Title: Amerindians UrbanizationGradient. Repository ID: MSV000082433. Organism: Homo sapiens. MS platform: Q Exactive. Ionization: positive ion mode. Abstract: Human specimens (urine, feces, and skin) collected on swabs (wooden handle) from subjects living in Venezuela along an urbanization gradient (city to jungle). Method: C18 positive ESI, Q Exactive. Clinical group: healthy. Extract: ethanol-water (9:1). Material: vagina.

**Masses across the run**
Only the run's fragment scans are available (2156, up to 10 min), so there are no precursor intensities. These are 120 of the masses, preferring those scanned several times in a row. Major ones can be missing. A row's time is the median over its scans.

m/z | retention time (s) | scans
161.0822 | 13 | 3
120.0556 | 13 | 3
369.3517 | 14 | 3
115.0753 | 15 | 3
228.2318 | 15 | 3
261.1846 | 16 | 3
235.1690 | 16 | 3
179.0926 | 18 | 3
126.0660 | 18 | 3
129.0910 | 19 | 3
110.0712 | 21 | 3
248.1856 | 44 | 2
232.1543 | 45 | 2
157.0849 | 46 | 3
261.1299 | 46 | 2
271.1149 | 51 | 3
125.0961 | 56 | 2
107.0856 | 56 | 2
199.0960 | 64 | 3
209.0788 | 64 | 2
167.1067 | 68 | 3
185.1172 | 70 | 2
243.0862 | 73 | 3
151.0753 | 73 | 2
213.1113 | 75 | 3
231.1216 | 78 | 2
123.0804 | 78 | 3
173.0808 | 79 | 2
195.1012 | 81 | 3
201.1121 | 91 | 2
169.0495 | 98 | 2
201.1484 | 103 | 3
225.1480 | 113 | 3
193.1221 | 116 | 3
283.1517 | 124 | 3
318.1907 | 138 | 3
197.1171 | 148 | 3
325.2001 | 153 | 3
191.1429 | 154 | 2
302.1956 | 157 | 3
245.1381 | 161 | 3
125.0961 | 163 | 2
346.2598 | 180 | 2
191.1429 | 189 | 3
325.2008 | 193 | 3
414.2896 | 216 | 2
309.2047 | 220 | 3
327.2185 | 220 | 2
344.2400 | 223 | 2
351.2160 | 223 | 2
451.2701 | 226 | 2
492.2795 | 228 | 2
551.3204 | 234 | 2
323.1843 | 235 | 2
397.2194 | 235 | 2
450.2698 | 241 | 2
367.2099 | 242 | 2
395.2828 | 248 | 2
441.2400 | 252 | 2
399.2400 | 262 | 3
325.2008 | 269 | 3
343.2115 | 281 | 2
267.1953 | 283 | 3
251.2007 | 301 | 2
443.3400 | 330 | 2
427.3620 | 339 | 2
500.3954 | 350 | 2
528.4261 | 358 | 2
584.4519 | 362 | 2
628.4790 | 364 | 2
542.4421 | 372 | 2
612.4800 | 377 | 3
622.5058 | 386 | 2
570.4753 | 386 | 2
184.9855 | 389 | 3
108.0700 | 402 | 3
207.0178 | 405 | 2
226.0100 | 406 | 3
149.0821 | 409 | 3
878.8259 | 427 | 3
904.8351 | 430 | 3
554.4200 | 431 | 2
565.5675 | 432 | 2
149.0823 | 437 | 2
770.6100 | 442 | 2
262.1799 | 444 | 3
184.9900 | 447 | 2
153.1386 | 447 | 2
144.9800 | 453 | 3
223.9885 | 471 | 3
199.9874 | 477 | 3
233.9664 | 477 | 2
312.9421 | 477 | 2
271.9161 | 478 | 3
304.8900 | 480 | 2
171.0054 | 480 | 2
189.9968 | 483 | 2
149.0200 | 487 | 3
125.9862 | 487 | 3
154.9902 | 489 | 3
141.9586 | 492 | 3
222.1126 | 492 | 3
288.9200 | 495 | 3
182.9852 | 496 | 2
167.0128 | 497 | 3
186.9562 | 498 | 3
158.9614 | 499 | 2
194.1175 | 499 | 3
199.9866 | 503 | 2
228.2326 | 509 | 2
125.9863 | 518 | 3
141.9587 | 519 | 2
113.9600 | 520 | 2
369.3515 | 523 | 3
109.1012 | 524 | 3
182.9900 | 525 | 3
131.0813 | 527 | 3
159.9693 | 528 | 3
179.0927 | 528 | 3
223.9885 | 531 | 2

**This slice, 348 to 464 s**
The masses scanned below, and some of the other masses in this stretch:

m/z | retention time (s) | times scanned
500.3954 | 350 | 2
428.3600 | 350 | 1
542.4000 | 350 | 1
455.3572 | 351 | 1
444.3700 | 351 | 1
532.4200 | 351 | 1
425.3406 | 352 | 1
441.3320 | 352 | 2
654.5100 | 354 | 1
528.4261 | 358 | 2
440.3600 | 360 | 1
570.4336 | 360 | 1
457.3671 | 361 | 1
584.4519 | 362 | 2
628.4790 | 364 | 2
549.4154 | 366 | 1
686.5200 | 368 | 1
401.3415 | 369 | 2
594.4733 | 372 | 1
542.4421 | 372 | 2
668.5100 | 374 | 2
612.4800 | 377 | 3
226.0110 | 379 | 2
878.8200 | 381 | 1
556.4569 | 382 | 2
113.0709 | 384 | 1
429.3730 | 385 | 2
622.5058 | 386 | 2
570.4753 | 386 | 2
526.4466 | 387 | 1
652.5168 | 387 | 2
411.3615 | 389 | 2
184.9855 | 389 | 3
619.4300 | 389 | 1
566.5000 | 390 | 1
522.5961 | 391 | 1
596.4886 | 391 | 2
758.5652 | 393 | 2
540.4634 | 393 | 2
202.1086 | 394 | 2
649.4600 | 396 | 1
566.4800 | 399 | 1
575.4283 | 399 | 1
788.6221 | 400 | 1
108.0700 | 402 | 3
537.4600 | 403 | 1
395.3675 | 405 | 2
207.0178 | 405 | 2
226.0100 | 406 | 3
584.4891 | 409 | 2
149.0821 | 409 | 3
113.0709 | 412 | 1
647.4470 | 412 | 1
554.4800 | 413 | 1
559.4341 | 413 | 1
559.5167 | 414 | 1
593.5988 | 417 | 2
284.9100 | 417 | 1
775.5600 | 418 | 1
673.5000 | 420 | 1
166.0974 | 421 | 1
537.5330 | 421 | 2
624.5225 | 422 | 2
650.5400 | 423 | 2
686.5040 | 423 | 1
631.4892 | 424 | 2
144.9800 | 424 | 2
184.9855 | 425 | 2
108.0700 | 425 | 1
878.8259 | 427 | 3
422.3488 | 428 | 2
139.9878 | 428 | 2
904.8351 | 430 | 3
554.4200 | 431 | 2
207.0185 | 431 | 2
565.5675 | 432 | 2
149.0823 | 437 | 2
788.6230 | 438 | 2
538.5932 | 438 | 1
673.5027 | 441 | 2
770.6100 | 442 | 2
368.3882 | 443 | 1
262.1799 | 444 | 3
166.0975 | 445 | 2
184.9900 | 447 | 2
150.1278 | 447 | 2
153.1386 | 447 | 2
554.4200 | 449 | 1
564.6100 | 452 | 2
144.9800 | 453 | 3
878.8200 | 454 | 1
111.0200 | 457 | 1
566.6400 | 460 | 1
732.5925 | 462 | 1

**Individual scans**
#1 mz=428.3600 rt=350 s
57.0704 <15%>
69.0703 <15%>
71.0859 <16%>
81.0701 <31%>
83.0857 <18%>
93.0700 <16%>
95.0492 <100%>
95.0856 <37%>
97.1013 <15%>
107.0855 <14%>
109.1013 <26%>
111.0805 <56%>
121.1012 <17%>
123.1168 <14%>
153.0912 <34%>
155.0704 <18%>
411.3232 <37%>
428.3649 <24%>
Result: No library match. No formula scored well. Fragments with one fitting formula: 155.0704 C8H11O3+, 123.1168 C9H15+, 111.0805 C7H11O+, 109.1013 C8H13+, 107.0855 C8H11+, 97.1013 C7H13+, 95.0856 C7H11+, 95.0492 C6H7O+, 93.0700 C7H9+, 83.0857 C6H11+, 81.0701 C6H9+, 71.0859 C5H11+, 69.0703 C5H9+, 57.0704 C4H9+.

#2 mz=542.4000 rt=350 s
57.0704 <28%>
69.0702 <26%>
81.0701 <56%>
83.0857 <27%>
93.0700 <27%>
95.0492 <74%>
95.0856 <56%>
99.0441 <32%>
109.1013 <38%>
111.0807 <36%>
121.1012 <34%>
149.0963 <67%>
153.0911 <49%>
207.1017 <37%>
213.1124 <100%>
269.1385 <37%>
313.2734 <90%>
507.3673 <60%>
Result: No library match. No formula scored well. Fragments with one fitting formula: 111.0807 C7H11O+, 109.1013 C8H13+, 99.0441 C5H7O2+, 95.0856 C7H11+, 95.0492 C6H7O+, 93.0700 C7H9+, 83.0857 C6H11+, 81.0701 C6H9+, 69.0702 C5H9+, 57.0704 C4H9+.

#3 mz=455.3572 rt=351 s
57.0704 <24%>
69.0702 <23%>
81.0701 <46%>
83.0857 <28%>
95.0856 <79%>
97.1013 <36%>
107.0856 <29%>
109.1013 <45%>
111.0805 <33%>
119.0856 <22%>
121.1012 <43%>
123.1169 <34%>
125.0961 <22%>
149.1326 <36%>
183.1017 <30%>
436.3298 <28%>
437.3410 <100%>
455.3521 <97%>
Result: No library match. No formula scored well. Fragments with one fitting formula: 149.1326 C11H17+, 123.1169 C9H15+, 119.0856 C9H11+, 111.0805 C7H11O+, 109.1013 C8H13+, 107.0856 C8H11+, 97.1013 C7H13+, 95.0856 C7H11+, 83.0857 C6H11+, 81.0701 C6H9+, 69.0702 C5H9+, 57.0704 C4H9+.

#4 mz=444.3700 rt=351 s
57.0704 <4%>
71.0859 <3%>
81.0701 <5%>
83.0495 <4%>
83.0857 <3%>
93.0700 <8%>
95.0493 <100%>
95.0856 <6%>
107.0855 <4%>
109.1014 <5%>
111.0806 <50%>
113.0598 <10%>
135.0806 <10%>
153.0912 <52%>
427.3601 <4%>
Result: Best ion formula, uncertain: C25H50NO5+.
Fragment ions: 153.0912: C9H13O2+; 113.0598: C6H9O2+; 111.0806: C7H11O+; 109.1014: C8H13+; 107.0855: C8H11+; 95.0856: C7H11+; 95.0493: C6H7O+; 93.0700: C7H9+; 83.0495: C5H7O+; 81.0701: C6H9+

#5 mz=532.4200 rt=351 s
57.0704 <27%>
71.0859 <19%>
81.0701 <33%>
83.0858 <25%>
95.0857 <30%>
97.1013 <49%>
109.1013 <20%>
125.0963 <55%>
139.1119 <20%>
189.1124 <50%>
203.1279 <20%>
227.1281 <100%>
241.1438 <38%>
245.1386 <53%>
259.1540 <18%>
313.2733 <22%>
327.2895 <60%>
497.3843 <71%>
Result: Best ion formula, uncertain: C29H58NO7+.
Fragment ions: 497.3843: C29H53O6+ (H2O + NH3 lost); 327.2895: C20H39O3+; 313.2733: C19H37O3+; 259.1540: C13H23O5+; 245.1386: C12H21O5+; 241.1438: C13H21O4+; 227.1281: C12H19O4+; 203.1279: C10H19O4+; 189.1124: C9H17O4+; 139.1119: C9H15O+; 109.1013: C8H13+; 97.1013: C7H13+; 95.0857: C7H11+; 83.0858: C6H11+; 81.0701: C6H9+; 71.0859: C5H11+; 57.0704: C4H9+

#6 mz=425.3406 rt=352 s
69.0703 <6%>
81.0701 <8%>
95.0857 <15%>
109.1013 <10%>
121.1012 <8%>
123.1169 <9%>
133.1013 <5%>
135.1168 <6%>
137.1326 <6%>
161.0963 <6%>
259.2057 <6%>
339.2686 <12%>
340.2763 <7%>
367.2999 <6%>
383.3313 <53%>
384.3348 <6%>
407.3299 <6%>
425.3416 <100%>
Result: Ion formula C29H45O2+; adduct and structure open. Class: Steroids and steroid derivatives. A better scan would help confirm this.
Fragment ions: 425.3416: C29H45O2+ (precursor); 407.3299: C29H43O+ (H2O lost); 383.3313: C27H43O+ (C2H2O lost); 367.2999: C26H39O+ (C3H6O lost); 340.2763: C24H36O+•; 339.2686: C24H35O+ (C5H10O lost); 259.2057: C18H27O+; 161.0963: C11H13O+; 137.1326: C10H17+; 135.1168: C10H15+; 123.1169: C9H15+; 109.1013: C8H13+; 95.0857: C7H11+; 81.0701: C6H9+; 69.0703: C5H9+

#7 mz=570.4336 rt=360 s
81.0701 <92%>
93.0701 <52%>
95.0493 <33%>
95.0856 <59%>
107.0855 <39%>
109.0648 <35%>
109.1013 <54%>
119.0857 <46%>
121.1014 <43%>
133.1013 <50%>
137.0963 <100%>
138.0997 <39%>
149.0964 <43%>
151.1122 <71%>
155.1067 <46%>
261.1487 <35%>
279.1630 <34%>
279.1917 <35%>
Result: Best ion formula, uncertain: C39H56NO2+. A better scan would help confirm this.
Fragment ions: 279.1630: C19H21NO+•; 155.1067: C9H15O2+; 151.1122: C10H15O+; 137.0963: C9H13O+; 119.0857: C9H11+; 109.1013: C8H13+; 109.0648: C7H9O+; 107.0855: C8H11+; 95.0856: C7H11+; 95.0493: C6H7O+; 93.0701: C7H9+; 81.0701: C6H9+

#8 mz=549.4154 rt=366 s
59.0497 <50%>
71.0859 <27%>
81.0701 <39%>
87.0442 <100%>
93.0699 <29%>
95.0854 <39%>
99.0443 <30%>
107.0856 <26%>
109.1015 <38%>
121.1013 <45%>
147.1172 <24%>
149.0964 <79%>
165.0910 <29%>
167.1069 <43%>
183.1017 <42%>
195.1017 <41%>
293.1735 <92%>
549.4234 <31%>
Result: Best ion formula, uncertain: C33H57O6+.
Fragment ions: 293.1735: C17H25O4+; 195.1017: C11H15O3+; 183.1017: C10H15O3+; 167.1069: C10H15O2+; 165.0910: C10H13O2+; 147.1172: C11H15+; 109.1015: C8H13+; 107.0856: C8H11+; 99.0443: C5H7O2+; 95.0854: C7H11+; 93.0699: C7H9+; 87.0442: C4H7O2+; 81.0701: C6H9+; 71.0859: C5H11+; 59.0497: C3H7O+

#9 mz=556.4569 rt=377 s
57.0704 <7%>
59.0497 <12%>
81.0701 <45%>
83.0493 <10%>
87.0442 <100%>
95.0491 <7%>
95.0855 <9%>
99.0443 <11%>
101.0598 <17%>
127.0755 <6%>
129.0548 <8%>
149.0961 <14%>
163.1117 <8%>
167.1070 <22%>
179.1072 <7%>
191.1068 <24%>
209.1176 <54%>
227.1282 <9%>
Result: Ion C32H62NO6+, likely [M+NH4]+ of C32H58O6; structure open.
Fragment ions: 227.1282: C12H19O4+; 209.1176: C12H17O3+; 191.1068: C12H15O2+; 179.1072: C11H15O2+; 167.1070: C10H15O2+; 163.1117: C11H15O+; 129.0548: C6H9O3+; 127.0755: C7H11O2+; 101.0598: C5H9O2+; 99.0443: C5H7O2+; 95.0855: C7H11+; 95.0491: C6H7O+; 87.0442: C4H7O2+; 83.0493: C5H7O+; 81.0701: C6H9+; 59.0497: C3H7O+; 57.0704: C4H9+

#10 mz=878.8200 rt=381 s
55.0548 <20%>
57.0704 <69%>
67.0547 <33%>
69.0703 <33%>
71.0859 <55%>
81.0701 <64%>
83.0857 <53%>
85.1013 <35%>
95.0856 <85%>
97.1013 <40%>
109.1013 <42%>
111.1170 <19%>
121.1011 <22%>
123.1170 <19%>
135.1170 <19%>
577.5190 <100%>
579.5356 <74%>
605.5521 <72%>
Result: Level 3: TG 52:1 | C55H104O6 | [M+NH4]+.
Fragment ions: 605.5521: C39H73O4+; 579.5356: C37H71O4+; 577.5190: C37H69O4+; 135.1170: C10H15+; 123.1170: C9H15+; 111.1170: C8H15+; 109.1013: C8H13+; 97.1013: C7H13+; 95.0856: C7H11+; 85.1013: C6H13+; 83.0857: C6H11+; 81.0701: C6H9+; 71.0859: C5H11+; 69.0703: C5H9+; 67.0547: C5H7+; 57.0704: C4H9+; 55.0548: C4H7+

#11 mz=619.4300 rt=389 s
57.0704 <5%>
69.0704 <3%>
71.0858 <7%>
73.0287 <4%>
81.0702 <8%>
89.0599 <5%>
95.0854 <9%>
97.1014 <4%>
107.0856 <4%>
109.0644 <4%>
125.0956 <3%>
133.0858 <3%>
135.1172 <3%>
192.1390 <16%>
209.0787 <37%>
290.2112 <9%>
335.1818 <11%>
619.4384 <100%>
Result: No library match. No formula scored well. Fragments with one fitting formula: 135.1172 C10H15+, 107.0856 C8H11+, 97.1014 C7H13+, 95.0854 C7H11+, 89.0599 C4H9O2+, 81.0702 C6H9+, 73.0287 C3H5O2+, 71.0858 C5H11+, 69.0704 C5H9+, 57.0704 C4H9+.

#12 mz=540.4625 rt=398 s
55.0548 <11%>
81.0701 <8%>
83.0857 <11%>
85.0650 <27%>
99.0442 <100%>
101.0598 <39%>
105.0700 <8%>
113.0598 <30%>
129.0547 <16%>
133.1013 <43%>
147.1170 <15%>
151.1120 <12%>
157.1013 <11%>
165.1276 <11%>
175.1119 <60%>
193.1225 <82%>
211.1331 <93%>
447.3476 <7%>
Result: Best ion formula, uncertain: C32H62NO5+.
Fragment ions: 211.1331: C12H19O3+; 193.1225: C12H17O2+; 175.1119: C12H15O+; 165.1276: C11H17O+; 157.1013: C12H13+; 151.1120: C10H15O+; 147.1170: C11H15+; 129.0547: C6H9O3+; 113.0598: C6H9O2+; 105.0700: C8H9+; 101.0598: C5H9O2+; 99.0442: C5H7O2+; 85.0650: C5H9O+; 83.0857: C6H11+; 81.0701: C6H9+; 55.0548: C4H7+

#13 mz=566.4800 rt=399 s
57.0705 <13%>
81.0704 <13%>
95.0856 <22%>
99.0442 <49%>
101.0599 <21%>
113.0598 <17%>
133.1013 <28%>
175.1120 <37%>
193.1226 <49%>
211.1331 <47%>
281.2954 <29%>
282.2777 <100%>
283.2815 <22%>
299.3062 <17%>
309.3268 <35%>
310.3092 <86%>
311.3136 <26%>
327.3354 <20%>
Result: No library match. No formula scored well. Fragments with one fitting formula: 113.0598 C6H9O2+, 101.0599 C5H9O2+, 99.0442 C5H7O2+, 95.0856 C7H11+, 81.0704 C6H9+, 57.0705 C4H9+.

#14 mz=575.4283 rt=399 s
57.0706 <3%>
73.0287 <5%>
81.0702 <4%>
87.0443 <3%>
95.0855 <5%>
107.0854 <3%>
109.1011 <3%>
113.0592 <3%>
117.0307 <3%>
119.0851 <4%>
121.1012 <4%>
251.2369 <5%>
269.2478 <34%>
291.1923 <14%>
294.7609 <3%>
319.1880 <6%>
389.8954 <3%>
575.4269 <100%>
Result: Ion C33H60NaO6+, likely [M+Na]+ of C33H60O6; structure open. A better scan would help confirm this.
Fragment ions: 575.4269: C33H60NaO6+ (precursor); 319.1880: C17H28NaO4+; 291.1923: C16H28NaO3+; 269.2478: C17H33O2+; 251.2369: C17H31O+; 119.0851: C9H11+; 117.0307: C6H6NaO+; 113.0592: C6H9O2+; 109.1011: C8H13+; 107.0854: C8H11+; 95.0855: C7H11+; 87.0443: C4H7O2+; 81.0702: C6H9+; 73.0287: C3H5O2+; 57.0706: C4H9+

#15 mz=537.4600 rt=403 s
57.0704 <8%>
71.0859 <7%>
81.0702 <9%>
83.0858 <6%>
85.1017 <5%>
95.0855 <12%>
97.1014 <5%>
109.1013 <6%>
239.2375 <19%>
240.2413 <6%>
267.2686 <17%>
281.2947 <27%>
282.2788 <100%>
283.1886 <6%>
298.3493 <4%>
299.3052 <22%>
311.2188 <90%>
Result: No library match. No formula scored well. Fragments with one fitting formula: 109.1013 C8H13+, 97.1014 C7H13+, 95.0855 C7H11+, 83.0858 C6H11+, 81.0702 C6H9+, 71.0859 C5H11+, 57.0704 C4H9+.

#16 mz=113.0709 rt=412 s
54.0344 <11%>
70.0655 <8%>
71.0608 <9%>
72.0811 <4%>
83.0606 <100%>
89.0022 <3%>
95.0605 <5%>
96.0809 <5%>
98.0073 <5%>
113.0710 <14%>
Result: Ion C5H9N2O+, likely [M+H]+ of C5H8N2O; structure open.
Fragment ions: 113.0710: C5H9N2O+ (precursor); 95.0605: C5H7N2+ (H2O lost); 83.0606: C4H7N2+ (CH2O lost); 71.0608: C3H7N2+ (C2H2O lost); 70.0655: C4H8N+ (HNCO lost); 54.0344: C3H4N+ (C2H5NO lost)

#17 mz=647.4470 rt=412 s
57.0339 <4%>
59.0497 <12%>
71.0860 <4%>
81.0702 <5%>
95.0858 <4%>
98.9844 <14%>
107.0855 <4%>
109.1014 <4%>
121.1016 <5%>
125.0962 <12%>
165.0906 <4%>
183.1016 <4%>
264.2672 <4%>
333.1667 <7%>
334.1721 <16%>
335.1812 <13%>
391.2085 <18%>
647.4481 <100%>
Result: Ion C36H64NaO8+, likely [M+Na]+ of C36H64O8; structure open. A better scan would help confirm this.
Fragment ions: 647.4481: C36H64NaO8+ (precursor); 391.2085: C20H32NaO6+; 333.1667: C17H26NaO5+; 183.1016: C10H15O3+; 165.0906: C10H13O2+; 109.1014: C8H13+; 107.0855: C8H11+; 95.0858: C7H11+; 81.0702: C6H9+; 71.0860: C5H11+; 59.0497: C3H7O+; 57.0339: C3H5O+

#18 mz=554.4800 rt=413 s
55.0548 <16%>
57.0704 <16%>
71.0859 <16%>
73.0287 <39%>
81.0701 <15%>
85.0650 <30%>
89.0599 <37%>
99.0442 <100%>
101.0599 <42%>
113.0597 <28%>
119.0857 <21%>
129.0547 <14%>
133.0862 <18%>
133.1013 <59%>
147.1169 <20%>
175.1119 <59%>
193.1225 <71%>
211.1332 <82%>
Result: Best ion formula, uncertain: C33H64NO5+. A better scan would help confirm this.
Fragment ions: 211.1332: C12H19O3+; 193.1225: C12H17O2+; 175.1119: C12H15O+; 147.1169: C11H15+; 129.0547: C6H9O3+; 119.0857: C9H11+; 113.0597: C6H9O2+; 101.0599: C5H9O2+; 99.0442: C5H7O2+; 85.0650: C5H9O+; 81.0701: C6H9+; 73.0287: C3H5O2+; 71.0859: C5H11+; 57.0704: C4H9+; 55.0548: C4H7+

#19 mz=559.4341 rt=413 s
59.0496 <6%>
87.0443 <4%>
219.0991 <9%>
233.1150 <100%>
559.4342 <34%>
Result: Best ion formula, uncertain: C33H60NaO5+. This ion alone may not settle the call.
Fragment ions: 559.4342: C33H60NaO5+ (precursor); 233.1150: C12H18NaO3+; 219.0991: C11H16NaO3+; 59.0496: C3H7O+

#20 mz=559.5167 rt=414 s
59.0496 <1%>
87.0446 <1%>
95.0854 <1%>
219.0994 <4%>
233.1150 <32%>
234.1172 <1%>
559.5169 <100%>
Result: Ion formula C34H68N2NaO2+; adduct and structure open. This ion alone may not settle the call.

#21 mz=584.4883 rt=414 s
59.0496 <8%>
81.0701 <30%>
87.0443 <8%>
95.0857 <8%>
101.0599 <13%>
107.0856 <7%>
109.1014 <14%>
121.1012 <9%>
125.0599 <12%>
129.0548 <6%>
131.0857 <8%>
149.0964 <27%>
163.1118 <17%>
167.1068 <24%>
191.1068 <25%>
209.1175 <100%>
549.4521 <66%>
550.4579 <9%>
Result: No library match. Tentative formulas, best first: C34H66NO6+ 0.89. Top candidate: [M+NH4]+ of C34H62O6. Assuming C34H66NO6+: assigned ions: 549.4521 C34H61O5+, 209.1175 C12H17O3+, 191.1068 C12H15O2+, 167.1068 C10H15O2+, 163.1118 C11H15O+, 131.0857 C10H11+, 129.0548 C6H9O3+, 125.0599 C7H9O2+, 109.1014 C8H13+, 107.0856 C8H11+, 101.0599 C5H9O2+, 95.0857 C7H11+, 87.0443 C4H7O2+, 81.0701 C6H9+, 59.0496 C3H7O+. Mass differences fit H2O + NH3 to 549.4521.

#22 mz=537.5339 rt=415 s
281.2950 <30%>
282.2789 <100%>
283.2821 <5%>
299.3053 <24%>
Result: Tentatively N-[2-(hexadecanoylamino)ethyl]hexadecanamide, CCCCCCCCCCCCCCCC(=O)NCCNC(=O)CCCCCCCCCCCCCCC or a related isomer (C34H68N2O2, [M+H]+). Class: Fatty Acyls.
Fragment ions: 299.3053: C18H39N2O+; 282.2789: C18H36NO+; 281.2950: C18H37N2+

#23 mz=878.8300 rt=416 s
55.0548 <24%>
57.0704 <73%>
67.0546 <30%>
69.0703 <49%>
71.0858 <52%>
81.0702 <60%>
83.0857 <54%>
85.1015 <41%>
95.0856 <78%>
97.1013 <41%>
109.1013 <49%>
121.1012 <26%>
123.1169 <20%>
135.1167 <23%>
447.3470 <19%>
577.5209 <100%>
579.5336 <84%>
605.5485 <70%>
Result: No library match. No formula scored well. Fragments with one fitting formula: 135.1167 C10H15+, 123.1169 C9H15+, 109.1013 C8H13+, 97.1013 C7H13+, 95.0856 C7H11+, 85.1015 C6H13+, 83.0857 C6H11+, 81.0702 C6H9+, 71.0858 C5H11+, 69.0703 C5H9+, 67.0546 C5H7+, 57.0704 C4H9+, 55.0548 C4H7+.

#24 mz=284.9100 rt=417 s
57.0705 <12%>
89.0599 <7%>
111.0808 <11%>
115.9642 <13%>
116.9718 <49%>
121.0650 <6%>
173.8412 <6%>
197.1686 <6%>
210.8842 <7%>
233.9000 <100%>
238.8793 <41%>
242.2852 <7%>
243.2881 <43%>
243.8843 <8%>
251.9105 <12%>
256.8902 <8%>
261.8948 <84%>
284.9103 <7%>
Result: Reads as inorganic or metal-containing ion.

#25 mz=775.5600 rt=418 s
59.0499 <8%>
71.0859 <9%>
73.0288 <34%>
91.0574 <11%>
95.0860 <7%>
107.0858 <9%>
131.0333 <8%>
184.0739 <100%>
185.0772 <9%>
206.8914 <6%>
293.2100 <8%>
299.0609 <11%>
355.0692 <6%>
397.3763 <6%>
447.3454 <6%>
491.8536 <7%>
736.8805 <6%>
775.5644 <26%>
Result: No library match. No formula scored well. Fragments with one fitting formula: 107.0858 C8H11+, 95.0860 C7H11+, 73.0288 C3H5O2+, 71.0859 C5H11+, 59.0499 C3H7O+.

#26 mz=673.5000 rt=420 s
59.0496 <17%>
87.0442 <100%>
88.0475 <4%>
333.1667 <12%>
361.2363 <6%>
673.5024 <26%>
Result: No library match. No formula scored well. Fragments with one fitting formula: 87.0442 C4H7O2+, 59.0496 C3H7O+.

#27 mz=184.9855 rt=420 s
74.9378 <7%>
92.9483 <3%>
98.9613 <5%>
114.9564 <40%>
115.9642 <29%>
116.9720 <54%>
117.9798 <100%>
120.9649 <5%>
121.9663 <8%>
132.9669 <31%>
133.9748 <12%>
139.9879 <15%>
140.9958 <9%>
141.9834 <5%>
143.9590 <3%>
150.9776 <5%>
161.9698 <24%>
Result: Reads as inorganic or metal-containing ion.

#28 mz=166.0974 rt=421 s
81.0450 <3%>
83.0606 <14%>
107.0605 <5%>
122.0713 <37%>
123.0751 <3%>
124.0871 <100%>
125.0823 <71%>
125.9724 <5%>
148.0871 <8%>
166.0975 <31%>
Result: Ion C8H12N3O+, likely [M+H]+ of C8H11N3O; structure open.
Fragment ions: 166.0975: C8H12N3O+ (precursor); 148.0871: C8H10N3+ (H2O lost); 124.0871: C6H10N3+ (C2H2O lost); 122.0713: C6H8N3+ (C2H4O lost); 107.0605: C6H7N2+ (C2H5NO lost); 83.0606: C4H7N2+ (C4H5NO lost)
Ranked candidates for C8H11N3O [M+H]+: N-[(2-methylpyrimidin-4-yl)methyl]acetamide, CC(=O)NCc1ccnc(C)n1: 0.05; CC(=O)Cc1cnc(C)nc1N (in silico): 0.05; Cc1ncc(CCC=O)c(N)n1 (in silico): 0.03; none of these: 0.87

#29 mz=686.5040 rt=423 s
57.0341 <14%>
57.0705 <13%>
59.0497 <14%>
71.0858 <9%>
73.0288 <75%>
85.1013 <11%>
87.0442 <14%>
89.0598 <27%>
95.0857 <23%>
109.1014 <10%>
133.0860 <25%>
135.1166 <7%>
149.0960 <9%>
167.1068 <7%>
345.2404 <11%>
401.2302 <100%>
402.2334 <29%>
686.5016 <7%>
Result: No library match. No formula scored well. Fragments with one fitting formula: 135.1166 C10H15+, 109.1014 C8H13+, 95.0857 C7H11+, 89.0598 C4H9O2+, 87.0442 C4H7O2+, 85.1013 C6H13+, 73.0288 C3H5O2+, 71.0858 C5H11+, 59.0497 C3H7O+, 57.0705 C4H9+, 57.0341 C3H5O+. Often a marker: 89.0598 (polyethylene glycol unit); isomers are possible.

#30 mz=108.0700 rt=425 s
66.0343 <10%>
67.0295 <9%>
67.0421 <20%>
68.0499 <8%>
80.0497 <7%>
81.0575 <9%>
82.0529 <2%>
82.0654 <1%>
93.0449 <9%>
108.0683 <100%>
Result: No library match. No formula scored well. Fragments with one fitting formula: 93.0449 C5H5N2+, 80.0497 C5H6N+, 68.0499 C4H6N+, 67.0295 C3H3N2+, 66.0343 C4H4N+.

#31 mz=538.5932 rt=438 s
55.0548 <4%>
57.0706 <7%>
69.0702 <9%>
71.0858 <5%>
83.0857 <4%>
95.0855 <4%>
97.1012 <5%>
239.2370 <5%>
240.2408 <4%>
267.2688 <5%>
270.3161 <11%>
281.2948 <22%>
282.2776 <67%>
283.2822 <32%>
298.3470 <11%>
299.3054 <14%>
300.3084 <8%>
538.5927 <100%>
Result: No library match. No formula scored well. Fragments with one fitting formula: 97.1012 C7H13+, 95.0855 C7H11+, 83.0857 C6H11+, 71.0858 C5H11+, 69.0702 C5H9+, 57.0706 C4H9+, 55.0548 C4H7+.

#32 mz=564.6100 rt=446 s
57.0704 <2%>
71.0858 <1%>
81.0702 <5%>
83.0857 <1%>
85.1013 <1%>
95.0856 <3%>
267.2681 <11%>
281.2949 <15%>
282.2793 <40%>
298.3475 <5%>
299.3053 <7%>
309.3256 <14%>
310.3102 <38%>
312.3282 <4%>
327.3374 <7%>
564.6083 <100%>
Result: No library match. No formula scored well. Fragments with one fitting formula: 95.0856 C7H11+, 81.0702 C6H9+, 57.0704 C4H9+.

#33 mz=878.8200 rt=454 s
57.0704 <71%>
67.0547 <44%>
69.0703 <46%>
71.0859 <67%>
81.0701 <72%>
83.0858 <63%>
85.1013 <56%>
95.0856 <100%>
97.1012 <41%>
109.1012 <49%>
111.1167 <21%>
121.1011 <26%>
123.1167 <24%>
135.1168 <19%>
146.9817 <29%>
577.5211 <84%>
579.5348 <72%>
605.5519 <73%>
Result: triacylglycerol; TG 52:1; C55H104O6; [M+NH4]+. Only the total of carbons and double bonds is known.
Fragment ions: 605.5519: C39H73O4+; 579.5348: C37H71O4+; 577.5211: C37H69O4+; 135.1168: C10H15+; 123.1167: C9H15+; 111.1167: C8H15+; 109.1012: C8H13+; 97.1012: C7H13+; 95.0856: C7H11+; 85.1013: C6H13+; 83.0858: C6H11+; 81.0701: C6H9+; 71.0859: C5H11+; 69.0703: C5H9+; 67.0547: C5H7+; 57.0704: C4H9+

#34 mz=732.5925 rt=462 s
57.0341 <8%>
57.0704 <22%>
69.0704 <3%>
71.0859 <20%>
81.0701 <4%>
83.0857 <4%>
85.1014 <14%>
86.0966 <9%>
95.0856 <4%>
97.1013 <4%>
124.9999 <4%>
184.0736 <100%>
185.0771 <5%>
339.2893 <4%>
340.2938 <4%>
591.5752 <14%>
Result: Ion formula C41H83NO7P+; adduct and structure open. Class: Glycerophospholipids.
Fragment ions: 339.2893: C21H39O3+; 184.0736: C5H15NO4P+; 86.0966: C5H12N+; 85.1014: C6H13+; 71.0859: C5H11+; 57.0704: C4H9+; 57.0341: C3H5O+

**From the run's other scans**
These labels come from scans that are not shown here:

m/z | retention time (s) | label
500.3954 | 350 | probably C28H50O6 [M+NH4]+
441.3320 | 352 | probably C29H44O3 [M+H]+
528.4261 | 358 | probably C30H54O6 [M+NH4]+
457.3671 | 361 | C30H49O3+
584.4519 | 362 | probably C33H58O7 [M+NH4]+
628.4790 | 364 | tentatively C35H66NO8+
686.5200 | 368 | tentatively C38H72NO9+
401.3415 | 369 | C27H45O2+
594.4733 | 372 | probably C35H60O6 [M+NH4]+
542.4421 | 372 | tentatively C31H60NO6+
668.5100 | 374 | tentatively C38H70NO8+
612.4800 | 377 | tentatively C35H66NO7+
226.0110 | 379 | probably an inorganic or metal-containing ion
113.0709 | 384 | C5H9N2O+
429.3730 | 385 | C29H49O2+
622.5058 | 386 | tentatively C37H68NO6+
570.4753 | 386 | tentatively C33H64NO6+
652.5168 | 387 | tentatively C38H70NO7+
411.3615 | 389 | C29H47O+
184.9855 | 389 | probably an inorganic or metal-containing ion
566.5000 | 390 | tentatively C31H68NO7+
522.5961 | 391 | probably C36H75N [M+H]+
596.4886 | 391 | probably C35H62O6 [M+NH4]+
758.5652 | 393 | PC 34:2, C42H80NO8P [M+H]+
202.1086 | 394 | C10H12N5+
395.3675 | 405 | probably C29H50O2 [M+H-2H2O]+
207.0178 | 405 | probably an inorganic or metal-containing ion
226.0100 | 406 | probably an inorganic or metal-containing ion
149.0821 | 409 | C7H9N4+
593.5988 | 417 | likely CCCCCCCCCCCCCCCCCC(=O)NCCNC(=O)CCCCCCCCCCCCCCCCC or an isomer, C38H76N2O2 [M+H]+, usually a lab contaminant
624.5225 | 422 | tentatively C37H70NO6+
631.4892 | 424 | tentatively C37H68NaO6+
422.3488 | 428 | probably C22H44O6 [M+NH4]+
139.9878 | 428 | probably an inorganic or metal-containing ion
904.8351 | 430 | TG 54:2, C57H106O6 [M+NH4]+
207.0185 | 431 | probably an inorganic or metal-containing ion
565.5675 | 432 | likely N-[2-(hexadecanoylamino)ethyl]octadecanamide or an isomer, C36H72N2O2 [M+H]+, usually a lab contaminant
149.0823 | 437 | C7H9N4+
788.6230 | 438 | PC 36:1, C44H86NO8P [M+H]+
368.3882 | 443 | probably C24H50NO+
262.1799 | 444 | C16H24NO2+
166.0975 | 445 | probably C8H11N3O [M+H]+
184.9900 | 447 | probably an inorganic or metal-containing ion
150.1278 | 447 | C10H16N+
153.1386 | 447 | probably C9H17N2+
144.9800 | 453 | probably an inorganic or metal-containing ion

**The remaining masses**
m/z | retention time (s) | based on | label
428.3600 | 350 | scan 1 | unknown
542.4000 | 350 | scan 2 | unknown
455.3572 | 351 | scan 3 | unknown
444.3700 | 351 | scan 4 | tentatively C25H50NO5+
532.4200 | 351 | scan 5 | tentatively C29H58NO7+
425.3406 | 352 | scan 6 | probably C29H45O2+
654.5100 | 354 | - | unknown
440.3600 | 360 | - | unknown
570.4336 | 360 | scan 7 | tentatively C39H56NO2+
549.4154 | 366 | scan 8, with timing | probably [M+H-H2O]+ of the molecule that gives 584.4519 (C33H58O7)
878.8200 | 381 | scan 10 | TG 52:1, C55H104O6 [M+NH4]+
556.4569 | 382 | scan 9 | probably C32H58O6 [M+NH4]+
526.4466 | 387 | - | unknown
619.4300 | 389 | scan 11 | unknown
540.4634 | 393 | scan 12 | tentatively C32H62NO5+
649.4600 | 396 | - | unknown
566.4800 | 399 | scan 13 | unknown
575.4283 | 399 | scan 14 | probably C33H60O6 [M+Na]+
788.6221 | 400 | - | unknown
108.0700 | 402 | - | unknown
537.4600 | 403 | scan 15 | unknown
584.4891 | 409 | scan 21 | unknown
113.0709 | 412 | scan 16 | probably C5H8N2O [M+H]+
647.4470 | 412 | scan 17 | probably C36H64O8 [M+Na]+
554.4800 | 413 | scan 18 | tentatively C33H64NO5+
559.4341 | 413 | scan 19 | tentatively C33H60NaO5+
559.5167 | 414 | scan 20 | probably C34H68N2NaO2+
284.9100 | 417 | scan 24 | probably an inorganic or metal-containing ion
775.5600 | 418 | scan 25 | unknown
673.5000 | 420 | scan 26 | unknown
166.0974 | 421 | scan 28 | probably C8H11N3O [M+H]+
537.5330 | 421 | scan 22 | tentatively N-[2-(hexadecanoylamino)ethyl]hexadecanamide or an isomer, C34H68N2O2 [M+H]+, usually a lab contaminant
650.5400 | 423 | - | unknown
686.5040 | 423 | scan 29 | unknown
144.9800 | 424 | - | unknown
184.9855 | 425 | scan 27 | probably an inorganic or metal-containing ion
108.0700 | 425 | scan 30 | unknown
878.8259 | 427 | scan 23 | unknown
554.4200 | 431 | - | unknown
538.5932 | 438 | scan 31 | unknown
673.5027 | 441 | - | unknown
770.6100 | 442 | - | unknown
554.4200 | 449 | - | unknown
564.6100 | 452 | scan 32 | unknown
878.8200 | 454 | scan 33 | TG 52:1, C55H104O6 [M+NH4]+
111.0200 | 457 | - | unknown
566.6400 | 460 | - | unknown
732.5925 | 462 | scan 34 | C41H83NO7P+

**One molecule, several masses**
- At 362 s, 2 masses probably come from one molecule, C33H58O7: 584.4519 [M+NH4]+ and 549.4154 [M+H-H2O]+.